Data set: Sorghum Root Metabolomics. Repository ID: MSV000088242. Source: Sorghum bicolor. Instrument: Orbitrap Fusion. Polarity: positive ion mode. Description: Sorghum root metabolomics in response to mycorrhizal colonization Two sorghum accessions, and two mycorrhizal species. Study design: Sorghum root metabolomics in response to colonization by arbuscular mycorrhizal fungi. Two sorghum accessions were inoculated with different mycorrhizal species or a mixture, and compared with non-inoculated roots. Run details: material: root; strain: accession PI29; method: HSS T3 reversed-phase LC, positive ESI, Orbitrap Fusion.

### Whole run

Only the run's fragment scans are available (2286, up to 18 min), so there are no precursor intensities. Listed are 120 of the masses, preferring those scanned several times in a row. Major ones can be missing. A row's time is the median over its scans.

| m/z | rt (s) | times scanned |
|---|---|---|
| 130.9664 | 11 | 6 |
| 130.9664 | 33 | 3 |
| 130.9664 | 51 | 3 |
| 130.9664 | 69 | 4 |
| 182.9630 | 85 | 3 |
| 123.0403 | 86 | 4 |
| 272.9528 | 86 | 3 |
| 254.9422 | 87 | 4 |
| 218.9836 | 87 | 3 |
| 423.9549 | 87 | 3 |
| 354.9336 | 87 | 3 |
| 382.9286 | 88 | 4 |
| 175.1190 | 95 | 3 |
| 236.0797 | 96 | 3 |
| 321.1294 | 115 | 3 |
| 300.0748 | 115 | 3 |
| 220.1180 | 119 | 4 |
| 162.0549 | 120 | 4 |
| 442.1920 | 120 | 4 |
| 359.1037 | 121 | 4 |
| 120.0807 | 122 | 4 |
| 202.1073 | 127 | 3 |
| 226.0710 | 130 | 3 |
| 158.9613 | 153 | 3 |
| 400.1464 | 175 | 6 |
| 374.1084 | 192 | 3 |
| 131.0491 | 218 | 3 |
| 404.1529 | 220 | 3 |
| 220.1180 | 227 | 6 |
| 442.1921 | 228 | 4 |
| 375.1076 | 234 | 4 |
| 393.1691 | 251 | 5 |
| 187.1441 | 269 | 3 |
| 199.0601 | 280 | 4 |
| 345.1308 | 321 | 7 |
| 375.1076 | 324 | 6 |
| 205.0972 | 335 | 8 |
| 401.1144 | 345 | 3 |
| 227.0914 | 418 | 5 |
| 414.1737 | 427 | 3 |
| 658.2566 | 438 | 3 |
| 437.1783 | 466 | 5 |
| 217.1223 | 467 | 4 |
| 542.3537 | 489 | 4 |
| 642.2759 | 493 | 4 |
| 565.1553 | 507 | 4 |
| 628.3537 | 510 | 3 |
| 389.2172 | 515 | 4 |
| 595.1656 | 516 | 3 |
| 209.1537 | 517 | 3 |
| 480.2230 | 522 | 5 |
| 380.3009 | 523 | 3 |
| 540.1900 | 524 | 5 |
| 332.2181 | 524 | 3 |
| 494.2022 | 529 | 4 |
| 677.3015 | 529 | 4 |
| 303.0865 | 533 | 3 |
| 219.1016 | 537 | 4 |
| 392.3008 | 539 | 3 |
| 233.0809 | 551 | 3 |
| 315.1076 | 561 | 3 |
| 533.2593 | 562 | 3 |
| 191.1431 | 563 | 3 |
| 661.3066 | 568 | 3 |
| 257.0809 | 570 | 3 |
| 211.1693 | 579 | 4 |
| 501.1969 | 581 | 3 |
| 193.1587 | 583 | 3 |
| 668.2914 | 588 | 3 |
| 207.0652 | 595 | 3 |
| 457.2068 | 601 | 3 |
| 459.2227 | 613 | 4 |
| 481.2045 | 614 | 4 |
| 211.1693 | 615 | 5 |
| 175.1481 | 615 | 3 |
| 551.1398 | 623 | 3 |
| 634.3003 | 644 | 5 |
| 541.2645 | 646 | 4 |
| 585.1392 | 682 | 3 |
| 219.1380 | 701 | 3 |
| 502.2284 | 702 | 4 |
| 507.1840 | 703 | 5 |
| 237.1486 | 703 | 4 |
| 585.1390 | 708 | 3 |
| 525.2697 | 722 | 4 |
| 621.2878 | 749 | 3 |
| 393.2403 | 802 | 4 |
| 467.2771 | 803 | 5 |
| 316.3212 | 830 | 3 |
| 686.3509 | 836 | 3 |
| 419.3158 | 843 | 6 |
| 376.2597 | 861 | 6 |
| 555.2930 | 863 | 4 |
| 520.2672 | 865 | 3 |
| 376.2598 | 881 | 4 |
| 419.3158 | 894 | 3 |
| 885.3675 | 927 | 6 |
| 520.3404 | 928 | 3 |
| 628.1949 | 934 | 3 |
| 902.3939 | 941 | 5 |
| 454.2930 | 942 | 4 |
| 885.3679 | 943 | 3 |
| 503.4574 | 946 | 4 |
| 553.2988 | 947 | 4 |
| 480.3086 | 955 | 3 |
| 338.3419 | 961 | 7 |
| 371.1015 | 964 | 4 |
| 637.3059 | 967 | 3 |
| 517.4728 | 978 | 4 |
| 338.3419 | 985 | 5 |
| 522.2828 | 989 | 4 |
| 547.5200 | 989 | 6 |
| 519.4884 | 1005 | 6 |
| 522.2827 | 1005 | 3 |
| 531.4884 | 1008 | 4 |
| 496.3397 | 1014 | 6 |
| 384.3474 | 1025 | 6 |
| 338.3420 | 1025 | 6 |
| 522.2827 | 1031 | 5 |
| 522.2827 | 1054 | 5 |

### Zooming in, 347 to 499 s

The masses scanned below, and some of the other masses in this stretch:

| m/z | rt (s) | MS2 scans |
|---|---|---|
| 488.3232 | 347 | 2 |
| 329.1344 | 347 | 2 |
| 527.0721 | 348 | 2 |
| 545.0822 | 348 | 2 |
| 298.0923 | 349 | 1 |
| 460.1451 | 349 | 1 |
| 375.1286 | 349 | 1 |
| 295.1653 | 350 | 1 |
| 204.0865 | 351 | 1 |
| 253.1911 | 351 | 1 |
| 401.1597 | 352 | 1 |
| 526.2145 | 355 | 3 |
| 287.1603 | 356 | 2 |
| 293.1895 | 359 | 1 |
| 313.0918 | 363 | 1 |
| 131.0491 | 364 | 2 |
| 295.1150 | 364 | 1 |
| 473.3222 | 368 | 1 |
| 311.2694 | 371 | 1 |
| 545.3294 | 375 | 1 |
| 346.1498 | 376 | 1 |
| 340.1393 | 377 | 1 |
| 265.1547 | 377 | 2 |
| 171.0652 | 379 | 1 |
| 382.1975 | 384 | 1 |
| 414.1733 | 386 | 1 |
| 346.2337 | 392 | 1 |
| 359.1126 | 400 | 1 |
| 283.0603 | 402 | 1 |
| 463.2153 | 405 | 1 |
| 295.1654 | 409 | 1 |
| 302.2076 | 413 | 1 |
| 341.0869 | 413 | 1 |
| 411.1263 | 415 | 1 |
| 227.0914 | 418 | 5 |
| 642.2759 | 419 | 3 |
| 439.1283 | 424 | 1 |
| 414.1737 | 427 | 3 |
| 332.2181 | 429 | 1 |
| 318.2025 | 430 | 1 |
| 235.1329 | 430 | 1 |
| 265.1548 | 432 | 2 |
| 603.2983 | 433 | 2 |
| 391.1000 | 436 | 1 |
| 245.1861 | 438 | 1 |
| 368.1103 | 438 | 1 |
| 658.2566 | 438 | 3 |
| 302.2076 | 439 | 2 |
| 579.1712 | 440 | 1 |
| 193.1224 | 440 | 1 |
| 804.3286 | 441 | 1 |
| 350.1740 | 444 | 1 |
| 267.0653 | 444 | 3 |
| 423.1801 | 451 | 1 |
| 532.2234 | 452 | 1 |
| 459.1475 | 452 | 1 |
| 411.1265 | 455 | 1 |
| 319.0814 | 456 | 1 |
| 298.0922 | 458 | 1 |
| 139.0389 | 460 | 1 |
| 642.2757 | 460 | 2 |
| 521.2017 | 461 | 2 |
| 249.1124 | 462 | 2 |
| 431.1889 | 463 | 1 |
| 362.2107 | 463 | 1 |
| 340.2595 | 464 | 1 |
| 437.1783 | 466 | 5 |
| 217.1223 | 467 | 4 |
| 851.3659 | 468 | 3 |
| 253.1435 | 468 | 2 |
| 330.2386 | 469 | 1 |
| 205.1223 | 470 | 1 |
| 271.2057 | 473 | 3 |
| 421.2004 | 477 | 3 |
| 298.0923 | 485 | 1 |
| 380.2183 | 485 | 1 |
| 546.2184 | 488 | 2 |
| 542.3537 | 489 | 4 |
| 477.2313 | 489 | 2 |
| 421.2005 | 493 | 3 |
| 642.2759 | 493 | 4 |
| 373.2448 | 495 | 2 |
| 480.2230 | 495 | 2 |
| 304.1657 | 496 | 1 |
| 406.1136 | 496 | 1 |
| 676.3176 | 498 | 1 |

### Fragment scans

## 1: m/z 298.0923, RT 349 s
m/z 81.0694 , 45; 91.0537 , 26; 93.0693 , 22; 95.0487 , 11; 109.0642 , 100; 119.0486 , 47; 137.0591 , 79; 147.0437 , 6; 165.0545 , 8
Composition C13H16NO7+; not identified further. Likely class: Carboxylic acids and derivatives.
Fragment ions: m/z 81.0694 C6H9+ | m/z 91.0537 C7H7+ | m/z 93.0693 C7H9+ | m/z 95.0487 C6H7O+ | m/z 109.0642 C7H9O+ | m/z 119.0486 C8H7O+ | m/z 137.0591 C8H9O2+ | m/z 147.0437 C9H7O2+ | m/z 165.0545 C9H9O3+

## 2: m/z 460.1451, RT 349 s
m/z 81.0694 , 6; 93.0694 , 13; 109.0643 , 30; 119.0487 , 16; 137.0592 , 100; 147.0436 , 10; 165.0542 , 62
Formula C19H22O12 ([M+NH4]+), rings plus double bonds: 9. No structure assigned.
Fragment ions: m/z 81.0694 C6H9+ | m/z 93.0694 C7H9+ | m/z 109.0643 C7H9O+ | m/z 119.0487 C8H7O+ | m/z 137.0592 C8H9O2+ | m/z 147.0436 C9H7O2+ | m/z 165.0542 C9H9O3+

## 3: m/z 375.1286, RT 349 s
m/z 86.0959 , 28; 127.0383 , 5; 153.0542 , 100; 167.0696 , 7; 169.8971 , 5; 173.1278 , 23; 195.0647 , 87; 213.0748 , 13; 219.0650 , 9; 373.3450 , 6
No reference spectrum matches. Formula: undetermined. Neutral losses: C6H10O5 to 213.0748, C6H12O6 to 195.0647. By mass alone: 173.1278 C8H17N2O2+, 167.0696 C9H11O3+, 153.0542 C8H9O3+, 127.0383 C6H7O3+, 86.0959 C5H12N+.

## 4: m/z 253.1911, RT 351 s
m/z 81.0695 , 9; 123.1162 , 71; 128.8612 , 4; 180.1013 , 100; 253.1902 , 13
C14H25N2O2+; most likely C14H24N2O2 as [M+H]+. No structure assigned.
Candidates for C14H24N2O2 [M+H]+, with the chance of each: CC1CC(=O)N(C2CC(C)(C)NC(C)(C)C2)C1=O, p=34% | 1-(2,2,6,6-tetramethylpiperidin-4-yl)piperidine-2,6-dione, CC1(C)CC(N2C(=O)CCCC2=O)CC(C)(C)N1, p=15% | not listed, p=51%
Fragment ions: m/z 81.0695 C6H9+ | m/z 123.1162 C9H15+ | m/z 180.1013 C10H14NO2+ loss of C4H11N | m/z 253.1902 C14H25N2O2+ (precursor)

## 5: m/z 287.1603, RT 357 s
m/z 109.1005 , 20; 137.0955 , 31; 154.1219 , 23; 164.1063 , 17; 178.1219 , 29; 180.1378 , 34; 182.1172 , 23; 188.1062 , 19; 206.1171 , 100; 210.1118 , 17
C13H23N2O5+; most likely C13H22N2O5 as [M+H]+. No structure assigned. Likely class: Carboxylic acids and derivatives.
Fragment ions: m/z 109.1005 C8H13+ | m/z 137.0955 C9H13O+ | m/z 154.1219 C9H16NO+ | m/z 164.1063 C10H14NO+ | m/z 178.1219 C11H16NO+ | m/z 180.1378 C11H18NO+ | m/z 182.1172 C10H16NO2+ | m/z 188.1062 C12H14NO+ | m/z 206.1171 C12H16NO2+ | m/z 210.1118 C11H16NO3+ loss of C2H7NO2

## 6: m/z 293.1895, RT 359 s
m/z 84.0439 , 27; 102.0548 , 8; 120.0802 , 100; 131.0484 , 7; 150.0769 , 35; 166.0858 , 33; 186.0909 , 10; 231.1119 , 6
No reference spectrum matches. Formula: undetermined. By mass alone: 102.0548 C4H8NO2+, 84.0439 C4H6NO+.

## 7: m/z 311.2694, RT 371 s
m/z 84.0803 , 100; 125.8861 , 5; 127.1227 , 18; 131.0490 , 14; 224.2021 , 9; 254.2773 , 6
Composition C18H35N2O2+; not identified further.
Fragment ions: m/z 84.0803 C5H10N+ | m/z 127.1227 C7H15N2+ | m/z 131.0490 C9H7O+

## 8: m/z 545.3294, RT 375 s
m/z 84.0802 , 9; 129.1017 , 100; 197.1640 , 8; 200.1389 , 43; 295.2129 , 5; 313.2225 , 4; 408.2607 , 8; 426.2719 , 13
C24H45N6O8+; most likely C24H44N6O8 as [M+H]+. No structure assigned. Likely class: Carboxylic acids and derivatives.
Fragment ions: m/z 84.0802 C5H10N+ | m/z 129.1017 C6H13N2O+ | m/z 197.1640 C11H21N2O+ | m/z 200.1389 C9H18N3O2+ | m/z 313.2225 C15H29N4O3+

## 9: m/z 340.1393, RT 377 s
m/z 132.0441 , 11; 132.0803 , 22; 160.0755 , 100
Composition C16H22NO7+; not identified further.
Fragment ions: m/z 132.0441 C8H6NO+ | m/z 132.0803 C9H10N+ | m/z 160.0755 C10H10NO+

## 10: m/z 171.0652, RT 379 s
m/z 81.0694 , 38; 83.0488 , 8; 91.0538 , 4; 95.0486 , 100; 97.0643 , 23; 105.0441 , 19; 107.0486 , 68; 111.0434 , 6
C8H11O4+; most likely C8H10O4 as [M+H]+. No structure assigned.
Candidates for C8H10O4 [M+H]+, with the chance of each: 1,6-dihydroxy-5-methylcyclohexa-2,4-dienecarboxylic acid, CC1=CC=CC(O)(C(=O)O)C1O, p=7% | 5,6-dihydroxy-3a,4,5,6-tetrahydro-3H-2-benzofuran-1-one, O=C1OCC2CC(O)C(O)C=C12, p=4% | 5-hydroxy-4,10-dioxatricyclo[5.2.1.02,6]decan-3-one, O=C1OC(O)C2C3CCC(O3)C12, p=3% | not listed, p=86%
Fragment ions: m/z 81.0694 C6H9+ loss of C2H2O4 | m/z 83.0488 C5H7O+ loss of C3H4O3 | m/z 91.0538 C7H7+ loss of CH4O4 | m/z 95.0486 C6H7O+ loss of C2H4O3 | m/z 97.0643 C6H9O+ loss of C2H2O3 | m/z 107.0486 C7H7O+ loss of CH2O2 + H2O | m/z 111.0434 C6H7O2+ loss of C2H4O2

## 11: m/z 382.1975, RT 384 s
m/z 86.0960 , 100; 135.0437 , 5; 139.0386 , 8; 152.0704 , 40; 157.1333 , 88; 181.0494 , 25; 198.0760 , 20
C18H28N3O6+; most likely C18H27N3O6 as [M+H]+. No structure assigned.
Fragment ions: m/z 86.0960 C5H12N+ | m/z 135.0437 C8H7O2+ | m/z 139.0386 C7H7O3+ | m/z 152.0704 C8H10NO2+ | m/z 157.1333 C8H17N2O+ | m/z 181.0494 C9H9O4+ | m/z 198.0760 C9H12NO4+

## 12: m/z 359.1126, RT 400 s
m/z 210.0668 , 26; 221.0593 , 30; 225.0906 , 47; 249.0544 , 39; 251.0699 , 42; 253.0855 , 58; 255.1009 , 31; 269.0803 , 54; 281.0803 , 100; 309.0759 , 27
C19H19O7+; most likely C19H18O7 as [M+H]+. No structure assigned.
Fragment ions: m/z 210.0668 C14H10O2+• | m/z 221.0593 C15H9O2+ | m/z 225.0906 C15H13O2+ | m/z 249.0544 C16H9O3+ | m/z 251.0699 C16H11O3+ | m/z 253.0855 C16H13O3+ | m/z 255.1009 C16H15O3+ | m/z 269.0803 C16H13O4+ loss of C3H6O3 | m/z 281.0803 C17H13O4+ loss of C2H6O3

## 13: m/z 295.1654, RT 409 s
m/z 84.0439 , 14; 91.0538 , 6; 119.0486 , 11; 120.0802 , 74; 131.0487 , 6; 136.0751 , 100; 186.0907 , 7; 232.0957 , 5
[M+H]+ of C15H22N2O4. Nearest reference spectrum H-Tyr-Leu-OH, C(c1ccc(O)cc1)C(N)C(=O)NC(CC(C)C)C(=O)O; the fit is partial, so an isomer is as likely.
Fragment ions: m/z 84.0439 C4H6NO+ | m/z 91.0538 C7H7+ | m/z 119.0486 C8H7O+ | m/z 120.0802 C8H10N+ | m/z 136.0751 C8H10NO+

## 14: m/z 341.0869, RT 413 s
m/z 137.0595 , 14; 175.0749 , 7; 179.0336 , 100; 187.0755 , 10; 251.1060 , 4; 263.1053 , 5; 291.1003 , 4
C15H17O9+; most likely C15H16O9 as [M+H]+. No structure assigned.
Fragment ions: m/z 137.0595 C8H9O2+ | m/z 175.0749 C11H11O2+ | m/z 179.0336 C9H7O4+ | m/z 187.0755 C12H11O2+

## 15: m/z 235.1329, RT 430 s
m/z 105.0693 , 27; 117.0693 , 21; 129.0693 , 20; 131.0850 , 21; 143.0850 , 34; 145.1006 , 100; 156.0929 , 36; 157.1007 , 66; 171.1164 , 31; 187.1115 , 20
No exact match. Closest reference: 2H-Cyclopropa[f]benzofuran-2-one, octahydro-5a-methyl-3-methylene-5-(3-oxobutyl)-, (3aR,4aS,5S,5aR,6aR)-, C=C1C(=O)OC2CC3(C)C(CCC(C)=O)C3CC12 ([M+H]+ 249.1485), shifted by -14.0157 (-CH2). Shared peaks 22, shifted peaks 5. That gives C14H18O3 ([M+H]+). Treat the relationship as a lead only.
Fragment ions: m/z 105.0693 C8H9+ | m/z 117.0693 C9H9+ | m/z 129.0693 C10H9+ | m/z 131.0850 C10H11+ | m/z 143.0850 C11H11+ loss of C3H8O3 | m/z 145.1006 C11H13+ loss of C3H6O3 | m/z 156.0929 C12H12+• | m/z 157.1007 C12H13+ loss of C2H6O3 | m/z 171.1164 C13H15+ loss of CH2O2 + H2O

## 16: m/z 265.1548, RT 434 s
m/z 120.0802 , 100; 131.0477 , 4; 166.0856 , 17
C14H21N2O3+; most likely C14H20N2O3 as [M+H]+. No structure assigned.
Candidates for C14H20N2O3 [M+H]+, with the chance of each: Valylphenylalanine, CC(C)C(N)C(=O)NC(Cc1ccccc1)C(=O)O, p=14% | 2-(5-aminopentanoylamino)-3-phenylpropanoic acid, NCCCCC(=O)NC(Cc1ccccc1)C(=O)O, p=4% | not listed, p=82%
Fragment ions: m/z 120.0802 C8H10N+ | m/z 131.0477 C9H7O+ | m/z 166.0856 C9H12NO2+ loss of C5H9NO

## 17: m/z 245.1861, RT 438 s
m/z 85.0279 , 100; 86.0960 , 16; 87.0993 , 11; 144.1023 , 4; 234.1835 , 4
Composition C12H25N2O3+; not identified further.
Fragment ions: m/z 85.0279 C4H5O2+ | m/z 86.0960 C5H12N+ | m/z 144.1023 C7H14NO2+

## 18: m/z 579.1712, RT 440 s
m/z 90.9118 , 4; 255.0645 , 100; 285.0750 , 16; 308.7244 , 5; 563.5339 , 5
Composition C27H31O14+; not identified further.
Candidates for C27H30O14 [M+H]+, with the chance of each: O=c1c(-c2ccc(O)cc2)coc2cc(OC3OC(CO)C(OC4OC(CO)C(O)C(O)C4O)C(O)C3O)ccc12, p=23% | not listed, p=77%
Fragment ions: m/z 255.0645 C15H11O4+ | m/z 285.0750 C16H13O5+

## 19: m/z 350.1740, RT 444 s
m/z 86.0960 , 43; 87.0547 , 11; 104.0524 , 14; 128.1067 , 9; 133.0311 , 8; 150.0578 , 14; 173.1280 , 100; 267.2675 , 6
C14H28N3O5S+; most likely C14H27N3O5S as [M+H]+. No structure assigned. Likely class: Carboxylic acids and derivatives.
Candidates for C14H27N3O5S [M+H]+, with the chance of each: Ser-Ile-Met, CCC(C)C(NC(=O)C(N)CO)C(=O)NC(CCSC)C(=O)O, p=11% | Ser-Leu-Met, CSCCC(NC(=O)C(CC(C)C)NC(=O)C(N)CO)C(=O)O, p=6% | not listed, p=83%
Fragment ions: m/z 86.0960 C5H12N+ | m/z 87.0547 C3H7N2O+ | m/z 104.0524 C4H10NS+ | m/z 128.1067 C7H14NO+ | m/z 133.0311 C5H9O2S+ | m/z 150.0578 C5H12NO2S+ | m/z 173.1280 C8H17N2O2+

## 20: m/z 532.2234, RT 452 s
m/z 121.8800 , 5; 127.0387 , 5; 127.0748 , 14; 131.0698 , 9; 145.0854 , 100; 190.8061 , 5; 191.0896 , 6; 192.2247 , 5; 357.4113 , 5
C20H38NO15+; most likely C20H34O15 as [M+NH4]+. No structure assigned.
Fragment ions: m/z 127.0387 C6H7O3+ | m/z 127.0748 C7H11O2+ | m/z 131.0698 C6H11O3+ | m/z 145.0854 C7H13O3+

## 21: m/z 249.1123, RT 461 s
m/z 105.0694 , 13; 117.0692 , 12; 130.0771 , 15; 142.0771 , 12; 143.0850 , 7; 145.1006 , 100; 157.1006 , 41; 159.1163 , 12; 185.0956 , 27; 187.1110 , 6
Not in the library, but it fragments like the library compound (CC1=CC2OC(=O)C(C)C2CCC(C(=O)O)=CCC1) offset by -16.0313 = -CH4. (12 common, 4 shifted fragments) That gives C14H16O4 ([M+H]+). Treat the relationship as a lead only.
Fragment ions: m/z 105.0694 C8H9+ | m/z 117.0692 C9H9+ | m/z 130.0771 C10H10+• | m/z 142.0771 C11H10+• | m/z 143.0850 C11H11+ | m/z 145.1006 C11H13+ | m/z 157.1006 C12H13+ loss of C2H4O4 | m/z 159.1163 C12H15+ loss of C2H2O4 | m/z 185.0956 C13H13O+ loss of CH2O2 + H2O

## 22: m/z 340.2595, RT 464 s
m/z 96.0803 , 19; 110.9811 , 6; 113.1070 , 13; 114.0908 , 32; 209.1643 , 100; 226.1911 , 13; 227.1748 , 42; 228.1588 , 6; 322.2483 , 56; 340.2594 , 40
Likely O=C1CCCCCNC(=O)CCCCCNC(=O)CCCCCN1 (C18H33N3O3, [M+H]+). Likely class: Lactams.
Candidates for C18H33N3O3 [M+H]+, with the chance of each: O=C1CCCCCNC(=O)CCCCCNC(=O)CCCCCN1, p=74% | not listed, p=26%
Fragment ions: m/z 96.0803 C6H10N+ | m/z 113.1070 C6H13N2+ | m/z 114.0908 C6H12NO+ | m/z 209.1643 C12H21N2O+ | m/z 226.1911 C12H24N3O+ | m/z 227.1748 C12H23N2O2+ | m/z 228.1588 C12H22NO3+ | m/z 322.2483 C18H32N3O2+ loss of H2O | m/z 340.2594 C18H34N3O3+ (precursor)

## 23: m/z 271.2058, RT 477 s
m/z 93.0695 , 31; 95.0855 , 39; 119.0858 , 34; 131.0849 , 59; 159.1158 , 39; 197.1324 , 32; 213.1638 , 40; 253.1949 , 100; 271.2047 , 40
[M+H-H2O]+ of C19H28O2; best candidate, uncertain: androstanedione, CC12CCC3C(CCC4CC(=O)CCC43C)C1CCC2=O. Likely class: Steroids and steroid derivatives.
Candidates, with the chance of each: androstanedione, CC12CCC3C(CCC4CC(=O)CCC43C)C1CCC2=O as [M+H-H2O]+, p=55% | CC12CCC3C(C=CC4=CCCCC43C)C1CCC2=O as [M+H]+, p=8% | CC12C=CC=C1C1CCC3CC(=O)CCC3(C)C1CC2 as [M+H]+, p=5% | CC1=CC2=CCC3C(CCC4(C)C(=O)CCC34)C2CC1 as [M+H]+, p=4% | not listed, p=28%
Fragment ions: m/z 93.0695 C7H9+ | m/z 95.0855 C7H11+ | m/z 119.0858 C9H11+ | m/z 131.0849 C10H11+ | m/z 159.1158 C12H15+ | m/z 197.1324 C15H17+ loss of C4H10O | m/z 213.1638 C16H21+ loss of C3H6O | m/z 253.1949 C19H25+ loss of H2O | m/z 271.2047 C19H27O+ (precursor)

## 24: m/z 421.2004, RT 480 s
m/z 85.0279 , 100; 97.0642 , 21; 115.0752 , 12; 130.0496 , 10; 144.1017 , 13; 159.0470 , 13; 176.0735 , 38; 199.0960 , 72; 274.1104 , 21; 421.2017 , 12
C18H33N2O7S+; most likely C18H32N2O7S as [M+H]+. No structure assigned.
Candidates for C18H32N2O7S [M+H]+, with the chance of each: CCCC(CC(=O)OC(CC(=O)[O-])C[N+](C)(C)C)SCC(NC(C)=O)C(=O)O (in silico), p=18% | not listed, p=82%
Fragment ions: m/z 85.0279 C4H5O2+ | m/z 97.0642 C6H9O+ | m/z 115.0752 C6H11O2+ | m/z 130.0496 C5H8NO3+ | m/z 144.1017 C7H14NO2+ | m/z 159.0470 C7H11O2S+ | m/z 176.0735 C7H14NO2S+ | m/z 199.0960 C10H15O4+ | m/z 274.1104 C12H20NO4S+ | m/z 421.2017 C18H33N2O7S+ (precursor)

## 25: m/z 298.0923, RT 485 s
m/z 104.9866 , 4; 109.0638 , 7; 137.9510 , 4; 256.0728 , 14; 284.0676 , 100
Composition C13H16NO7+; not identified further. A better scan would help confirm this. Some main peaks are unassigned, so the spectrum may be mixed.

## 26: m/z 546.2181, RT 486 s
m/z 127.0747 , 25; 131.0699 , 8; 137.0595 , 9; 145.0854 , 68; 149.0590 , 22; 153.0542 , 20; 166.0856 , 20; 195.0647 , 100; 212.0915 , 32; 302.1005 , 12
C24H36NO13+; most likely C24H35NO13 as [M+H]+. No structure assigned.
Fragment ions: m/z 127.0747 C7H11O2+ | m/z 131.0699 C6H11O3+ | m/z 137.0595 C8H9O2+ | m/z 145.0854 C7H13O3+ | m/z 149.0590 C9H9O2+ | m/z 153.0542 C8H9O3+ | m/z 166.0856 C9H12NO2+ | m/z 195.0647 C10H11O4+ | m/z 212.0915 C10H14NO4+

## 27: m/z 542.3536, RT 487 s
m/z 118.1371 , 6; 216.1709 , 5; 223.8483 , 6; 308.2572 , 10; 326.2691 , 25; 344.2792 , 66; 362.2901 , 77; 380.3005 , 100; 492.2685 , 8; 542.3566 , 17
Composition C25H52NO11+; not identified further.

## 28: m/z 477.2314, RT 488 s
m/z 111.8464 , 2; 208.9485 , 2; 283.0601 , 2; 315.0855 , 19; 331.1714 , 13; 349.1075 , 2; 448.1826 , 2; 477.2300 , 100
Composition C20H38NaO11+; not identified further. A better scan would help confirm this.

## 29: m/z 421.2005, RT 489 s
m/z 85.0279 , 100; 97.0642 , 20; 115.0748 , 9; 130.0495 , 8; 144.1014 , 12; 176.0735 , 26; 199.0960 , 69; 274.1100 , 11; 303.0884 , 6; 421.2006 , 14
C18H33N2O7S+; most likely C18H32N2O7S as [M+H]+. No structure assigned. Likely class: Carboxylic acids and derivatives.
Candidates for C18H32N2O7S [M+H]+, with the chance of each: CCCC(CC(=O)OC(CC(=O)[O-])C[N+](C)(C)C)SCC(NC(C)=O)C(=O)O (in silico), p=18% | not listed, p=82%
Fragment ions: m/z 85.0279 C4H5O2+ | m/z 97.0642 C6H9O+ | m/z 115.0748 C6H11O2+ | m/z 130.0495 C5H8NO3+ | m/z 144.1014 C7H14NO2+ | m/z 176.0735 C7H14NO2S+ | m/z 199.0960 C10H15O4+ | m/z 274.1100 C12H20NO4S+ | m/z 303.0884 C13H19O6S+ | m/z 421.2006 C18H33N2O7S+ (precursor)

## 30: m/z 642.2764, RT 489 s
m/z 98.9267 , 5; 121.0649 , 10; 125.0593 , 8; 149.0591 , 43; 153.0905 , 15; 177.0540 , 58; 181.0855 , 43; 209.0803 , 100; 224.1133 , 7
C30H44NO14+; most likely C30H40O14 as [M+NH4]+. No structure assigned.
Fragment ions: m/z 121.0649 C8H9O+ | m/z 125.0593 C7H9O2+ | m/z 149.0591 C9H9O2+ | m/z 153.0905 C9H13O2+ | m/z 177.0540 C10H9O3+ | m/z 181.0855 C10H13O3+ | m/z 209.0803 C11H13O4+

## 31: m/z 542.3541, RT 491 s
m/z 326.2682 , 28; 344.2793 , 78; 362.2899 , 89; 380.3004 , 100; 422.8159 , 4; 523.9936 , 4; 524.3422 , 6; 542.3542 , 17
Composition C25H52NO11+; not identified further.

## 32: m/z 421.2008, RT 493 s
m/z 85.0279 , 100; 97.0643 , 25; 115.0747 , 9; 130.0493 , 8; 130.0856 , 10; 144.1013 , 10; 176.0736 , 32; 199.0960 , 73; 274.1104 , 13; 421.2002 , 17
C18H33N2O7S+; most likely C18H32N2O7S as [M+H]+. No structure assigned. Likely class: Carboxylic acids and derivatives.
Candidates for C18H32N2O7S [M+H]+, with the chance of each: CCCC(CC(=O)OC(CC(=O)[O-])C[N+](C)(C)C)SCC(NC(C)=O)C(=O)O (in silico), p=18% | not listed, p=82%
Fragment ions: m/z 85.0279 C4H5O2+ | m/z 97.0643 C6H9O+ | m/z 115.0747 C6H11O2+ | m/z 130.0493 C5H8NO3+ | m/z 130.0856 C6H12NO2+ | m/z 144.1013 C7H14NO2+ | m/z 176.0736 C7H14NO2S+ | m/z 199.0960 C10H15O4+ | m/z 274.1104 C12H20NO4S+ | m/z 421.2002 C18H33N2O7S+ (precursor)

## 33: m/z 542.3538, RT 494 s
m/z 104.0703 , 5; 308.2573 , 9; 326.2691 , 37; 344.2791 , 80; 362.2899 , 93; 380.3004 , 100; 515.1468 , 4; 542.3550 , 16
Composition C25H52NO11+; not identified further.

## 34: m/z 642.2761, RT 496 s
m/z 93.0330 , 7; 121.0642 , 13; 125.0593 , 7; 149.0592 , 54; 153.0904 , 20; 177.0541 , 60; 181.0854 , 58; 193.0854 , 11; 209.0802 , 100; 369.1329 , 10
C30H44NO14+; most likely C30H40O14 as [M+NH4]+. No structure assigned.
Fragment ions: m/z 93.0330 C6H5O+ | m/z 121.0642 C8H9O+ | m/z 125.0593 C7H9O2+ | m/z 149.0592 C9H9O2+ | m/z 153.0904 C9H13O2+ | m/z 177.0541 C10H9O3+ | m/z 181.0854 C10H13O3+ | m/z 193.0854 C11H13O3+ | m/z 209.0802 C11H13O4+

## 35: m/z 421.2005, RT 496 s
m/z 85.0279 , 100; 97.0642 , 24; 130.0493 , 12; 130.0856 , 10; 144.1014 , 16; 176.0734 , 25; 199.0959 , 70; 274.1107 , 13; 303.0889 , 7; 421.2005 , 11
C18H33N2O7S+; most likely C18H32N2O7S as [M+H]+. No structure assigned. Likely class: Carboxylic acids and derivatives.
Candidates for C18H32N2O7S [M+H]+, with the chance of each: CCCC(CC(=O)OC(CC(=O)[O-])C[N+](C)(C)C)SCC(NC(C)=O)C(=O)O (in silico), p=18% | not listed, p=82%
Fragment ions: m/z 85.0279 C4H5O2+ | m/z 97.0642 C6H9O+ | m/z 130.0493 C5H8NO3+ | m/z 130.0856 C6H12NO2+ | m/z 144.1014 C7H14NO2+ | m/z 176.0734 C7H14NO2S+ | m/z 199.0959 C10H15O4+ | m/z 303.0889 C13H19O6S+ | m/z 421.2005 C18H33N2O7S+ (precursor)

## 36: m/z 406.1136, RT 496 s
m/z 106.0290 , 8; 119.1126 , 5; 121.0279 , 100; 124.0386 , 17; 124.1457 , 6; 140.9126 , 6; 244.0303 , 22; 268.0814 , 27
C19H20NO9+; most likely C19H19NO9 as [M+H]+. No structure assigned.
Candidates for C19H19NO9 [M+H]+, with the chance of each: O=C(OCC1OC(OC(=O)c2ccc(O)cc2)C(O)C(O)C1O)c1cccnc1 (in silico), p=16% | O=C(OCC1OC(OC(=O)c2cccnc2)C(O)C(O)C1O)c1ccc(O)cc1 (in silico), p=3% | not listed, p=81%
Fragment ions: m/z 106.0290 C6H4NO+ | m/z 121.0279 C7H5O2+ | m/z 124.0386 C6H6NO2+ | m/z 268.0814 C12H14NO6+

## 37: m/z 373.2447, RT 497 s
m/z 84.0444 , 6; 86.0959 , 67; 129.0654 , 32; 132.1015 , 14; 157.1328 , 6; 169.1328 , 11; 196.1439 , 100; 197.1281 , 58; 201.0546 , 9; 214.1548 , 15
C17H33N4O5+; most likely C17H32N4O5 as [M+H]+. No structure assigned.
Candidates for C17H32N4O5 [M+H]+, with the chance of each: Gln-Ile-Leu, CCC(C)C(NC(=O)C(N)CCC(N)=O)C(=O)NC(CC(C)C)C(=O)O, p=13% | Gln-Leu-Leu, CC(C)CC(NC(=O)C(CC(C)C)NC(=O)C(N)CCC(N)=O)C(=O)O, p=12% | Gln-Leu-Ile, CCC(C)C(NC(=O)C(CC(C)C)NC(=O)C(N)CCC(N)=O)C(=O)O, p=8% | Gln-Ile-Ile, CCC(C)C(NC(=O)C(NC(=O)C(N)CCC(N)=O)C(C)CC)C(=O)O, p=6% | not listed, p=61%
Fragment ions: m/z 84.0444 C4H6NO+ | m/z 86.0959 C5H12N+ | m/z 129.0654 C5H9N2O2+ | m/z 132.1015 C6H14NO2+ | m/z 157.1328 C8H17N2O+ | m/z 169.1328 C9H17N2O+ | m/z 196.1439 C10H18N3O+ | m/z 197.1281 C10H17N2O2+ | m/z 201.0546 C12H9O3+ | m/z 214.1548 C10H20N3O2+

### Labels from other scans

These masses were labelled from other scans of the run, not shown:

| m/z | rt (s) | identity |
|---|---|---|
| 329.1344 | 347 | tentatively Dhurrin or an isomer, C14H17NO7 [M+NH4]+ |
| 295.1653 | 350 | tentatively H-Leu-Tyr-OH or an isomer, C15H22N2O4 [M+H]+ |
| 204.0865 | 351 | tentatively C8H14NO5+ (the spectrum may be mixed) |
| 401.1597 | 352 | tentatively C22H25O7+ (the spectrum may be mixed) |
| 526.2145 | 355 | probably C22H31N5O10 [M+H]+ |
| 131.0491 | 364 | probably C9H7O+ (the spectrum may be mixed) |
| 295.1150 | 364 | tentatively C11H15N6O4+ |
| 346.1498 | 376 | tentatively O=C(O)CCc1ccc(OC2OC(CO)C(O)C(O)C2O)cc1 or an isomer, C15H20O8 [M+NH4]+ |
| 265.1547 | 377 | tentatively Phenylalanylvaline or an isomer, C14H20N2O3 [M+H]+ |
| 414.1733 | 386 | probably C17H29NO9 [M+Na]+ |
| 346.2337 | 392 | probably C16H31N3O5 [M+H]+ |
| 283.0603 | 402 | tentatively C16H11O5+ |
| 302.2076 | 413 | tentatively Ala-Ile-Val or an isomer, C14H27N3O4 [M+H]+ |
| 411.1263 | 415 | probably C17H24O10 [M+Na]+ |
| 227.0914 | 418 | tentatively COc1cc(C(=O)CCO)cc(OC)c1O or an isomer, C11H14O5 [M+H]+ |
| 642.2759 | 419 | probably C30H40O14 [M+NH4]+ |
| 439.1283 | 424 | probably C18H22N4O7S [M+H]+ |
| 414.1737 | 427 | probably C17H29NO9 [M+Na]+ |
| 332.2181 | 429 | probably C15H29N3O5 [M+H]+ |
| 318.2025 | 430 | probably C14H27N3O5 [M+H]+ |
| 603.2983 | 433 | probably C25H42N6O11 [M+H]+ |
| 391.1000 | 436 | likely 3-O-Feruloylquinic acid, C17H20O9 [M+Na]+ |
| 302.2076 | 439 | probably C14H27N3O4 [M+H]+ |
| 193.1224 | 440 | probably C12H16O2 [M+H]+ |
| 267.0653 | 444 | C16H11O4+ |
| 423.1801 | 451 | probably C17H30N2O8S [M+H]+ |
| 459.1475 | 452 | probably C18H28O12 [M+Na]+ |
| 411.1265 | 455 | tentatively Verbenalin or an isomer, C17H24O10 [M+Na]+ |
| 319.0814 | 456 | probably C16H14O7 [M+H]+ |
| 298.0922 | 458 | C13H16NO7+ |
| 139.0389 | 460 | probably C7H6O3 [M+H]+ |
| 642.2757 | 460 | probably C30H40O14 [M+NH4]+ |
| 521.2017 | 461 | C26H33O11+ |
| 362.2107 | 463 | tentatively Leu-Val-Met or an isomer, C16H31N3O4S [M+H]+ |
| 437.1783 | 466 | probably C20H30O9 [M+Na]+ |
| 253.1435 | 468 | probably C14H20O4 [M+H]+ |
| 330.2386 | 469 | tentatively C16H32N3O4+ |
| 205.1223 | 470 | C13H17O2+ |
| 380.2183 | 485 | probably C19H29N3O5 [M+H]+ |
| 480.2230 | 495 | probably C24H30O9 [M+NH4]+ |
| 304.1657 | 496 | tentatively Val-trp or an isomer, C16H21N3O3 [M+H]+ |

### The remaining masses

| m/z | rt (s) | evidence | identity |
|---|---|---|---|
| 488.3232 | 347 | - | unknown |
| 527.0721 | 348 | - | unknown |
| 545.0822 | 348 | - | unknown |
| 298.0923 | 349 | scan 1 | C13H16NO7+ |
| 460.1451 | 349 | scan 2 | probably C19H22O12 [M+NH4]+ |
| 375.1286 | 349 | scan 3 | unknown |
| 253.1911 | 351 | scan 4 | probably C14H24N2O2 [M+H]+ |
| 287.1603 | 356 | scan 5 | probably C13H22N2O5 [M+H]+ |
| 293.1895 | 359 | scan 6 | unknown |
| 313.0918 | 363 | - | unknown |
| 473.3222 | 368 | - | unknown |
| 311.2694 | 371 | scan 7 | C18H35N2O2+ |
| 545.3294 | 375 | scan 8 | probably C24H44N6O8 [M+H]+ |
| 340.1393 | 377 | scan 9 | C16H22NO7+ |
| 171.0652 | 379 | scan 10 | probably C8H10O4 [M+H]+ |
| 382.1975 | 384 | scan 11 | probably C18H27N3O6 [M+H]+ |
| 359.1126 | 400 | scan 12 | probably C19H18O7 [M+H]+ |
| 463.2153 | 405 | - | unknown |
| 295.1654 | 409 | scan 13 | tentatively H-Tyr-Leu-OH or an isomer, C15H22N2O4 [M+H]+ |
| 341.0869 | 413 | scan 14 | probably C15H16O9 [M+H]+ |
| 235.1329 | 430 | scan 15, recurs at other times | probably C14H18O3 [M+H]+ (perhaps background, or a peak's tail) |
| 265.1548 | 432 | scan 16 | probably C14H20N2O3 [M+H]+ |
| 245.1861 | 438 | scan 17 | C12H25N2O3+ |
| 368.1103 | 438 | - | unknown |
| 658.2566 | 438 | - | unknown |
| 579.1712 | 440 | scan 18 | C27H31O14+ |
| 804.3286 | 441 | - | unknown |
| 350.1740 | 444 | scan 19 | probably C14H27N3O5S [M+H]+ |
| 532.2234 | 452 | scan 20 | probably C20H34O15 [M+NH4]+ |
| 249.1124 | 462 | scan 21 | probably C14H16O4 [M+H]+ |
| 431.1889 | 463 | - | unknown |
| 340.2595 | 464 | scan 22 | likely O=C1CCCCCNC(=O)CCCCCNC(=O)CCCCCN1, C18H33N3O3 [M+H]+, usually a lab contaminant |
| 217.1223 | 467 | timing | probably [M+H-2H2O]+ of the molecule that gives 253.1435 (C14H20O4) |
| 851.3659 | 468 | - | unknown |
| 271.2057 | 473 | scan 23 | tentatively androstanedione, C19H28O2 [M+H-H2O]+ |
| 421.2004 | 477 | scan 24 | probably C18H32N2O7S [M+H]+ |
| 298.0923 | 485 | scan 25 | probably C13H16NO7+ (the spectrum may be mixed) |
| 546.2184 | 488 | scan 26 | probably C24H35NO13 [M+H]+ |
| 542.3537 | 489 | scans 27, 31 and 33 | probably C25H52NO11+ |
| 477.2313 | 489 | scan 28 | probably C20H38NaO11+ |
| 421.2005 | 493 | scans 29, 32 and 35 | probably C18H32N2O7S [M+H]+ |
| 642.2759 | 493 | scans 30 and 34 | probably C30H40O14 [M+NH4]+ |
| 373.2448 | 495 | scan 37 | probably C17H32N4O5 [M+H]+ |
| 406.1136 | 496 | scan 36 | probably C19H19NO9 [M+H]+ |
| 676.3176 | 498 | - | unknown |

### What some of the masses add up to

- At 468 s, 2 masses probably come from one molecule, C14H20O4: 253.1435 [M+H]+ and 217.1223 [M+H-2H2O]+.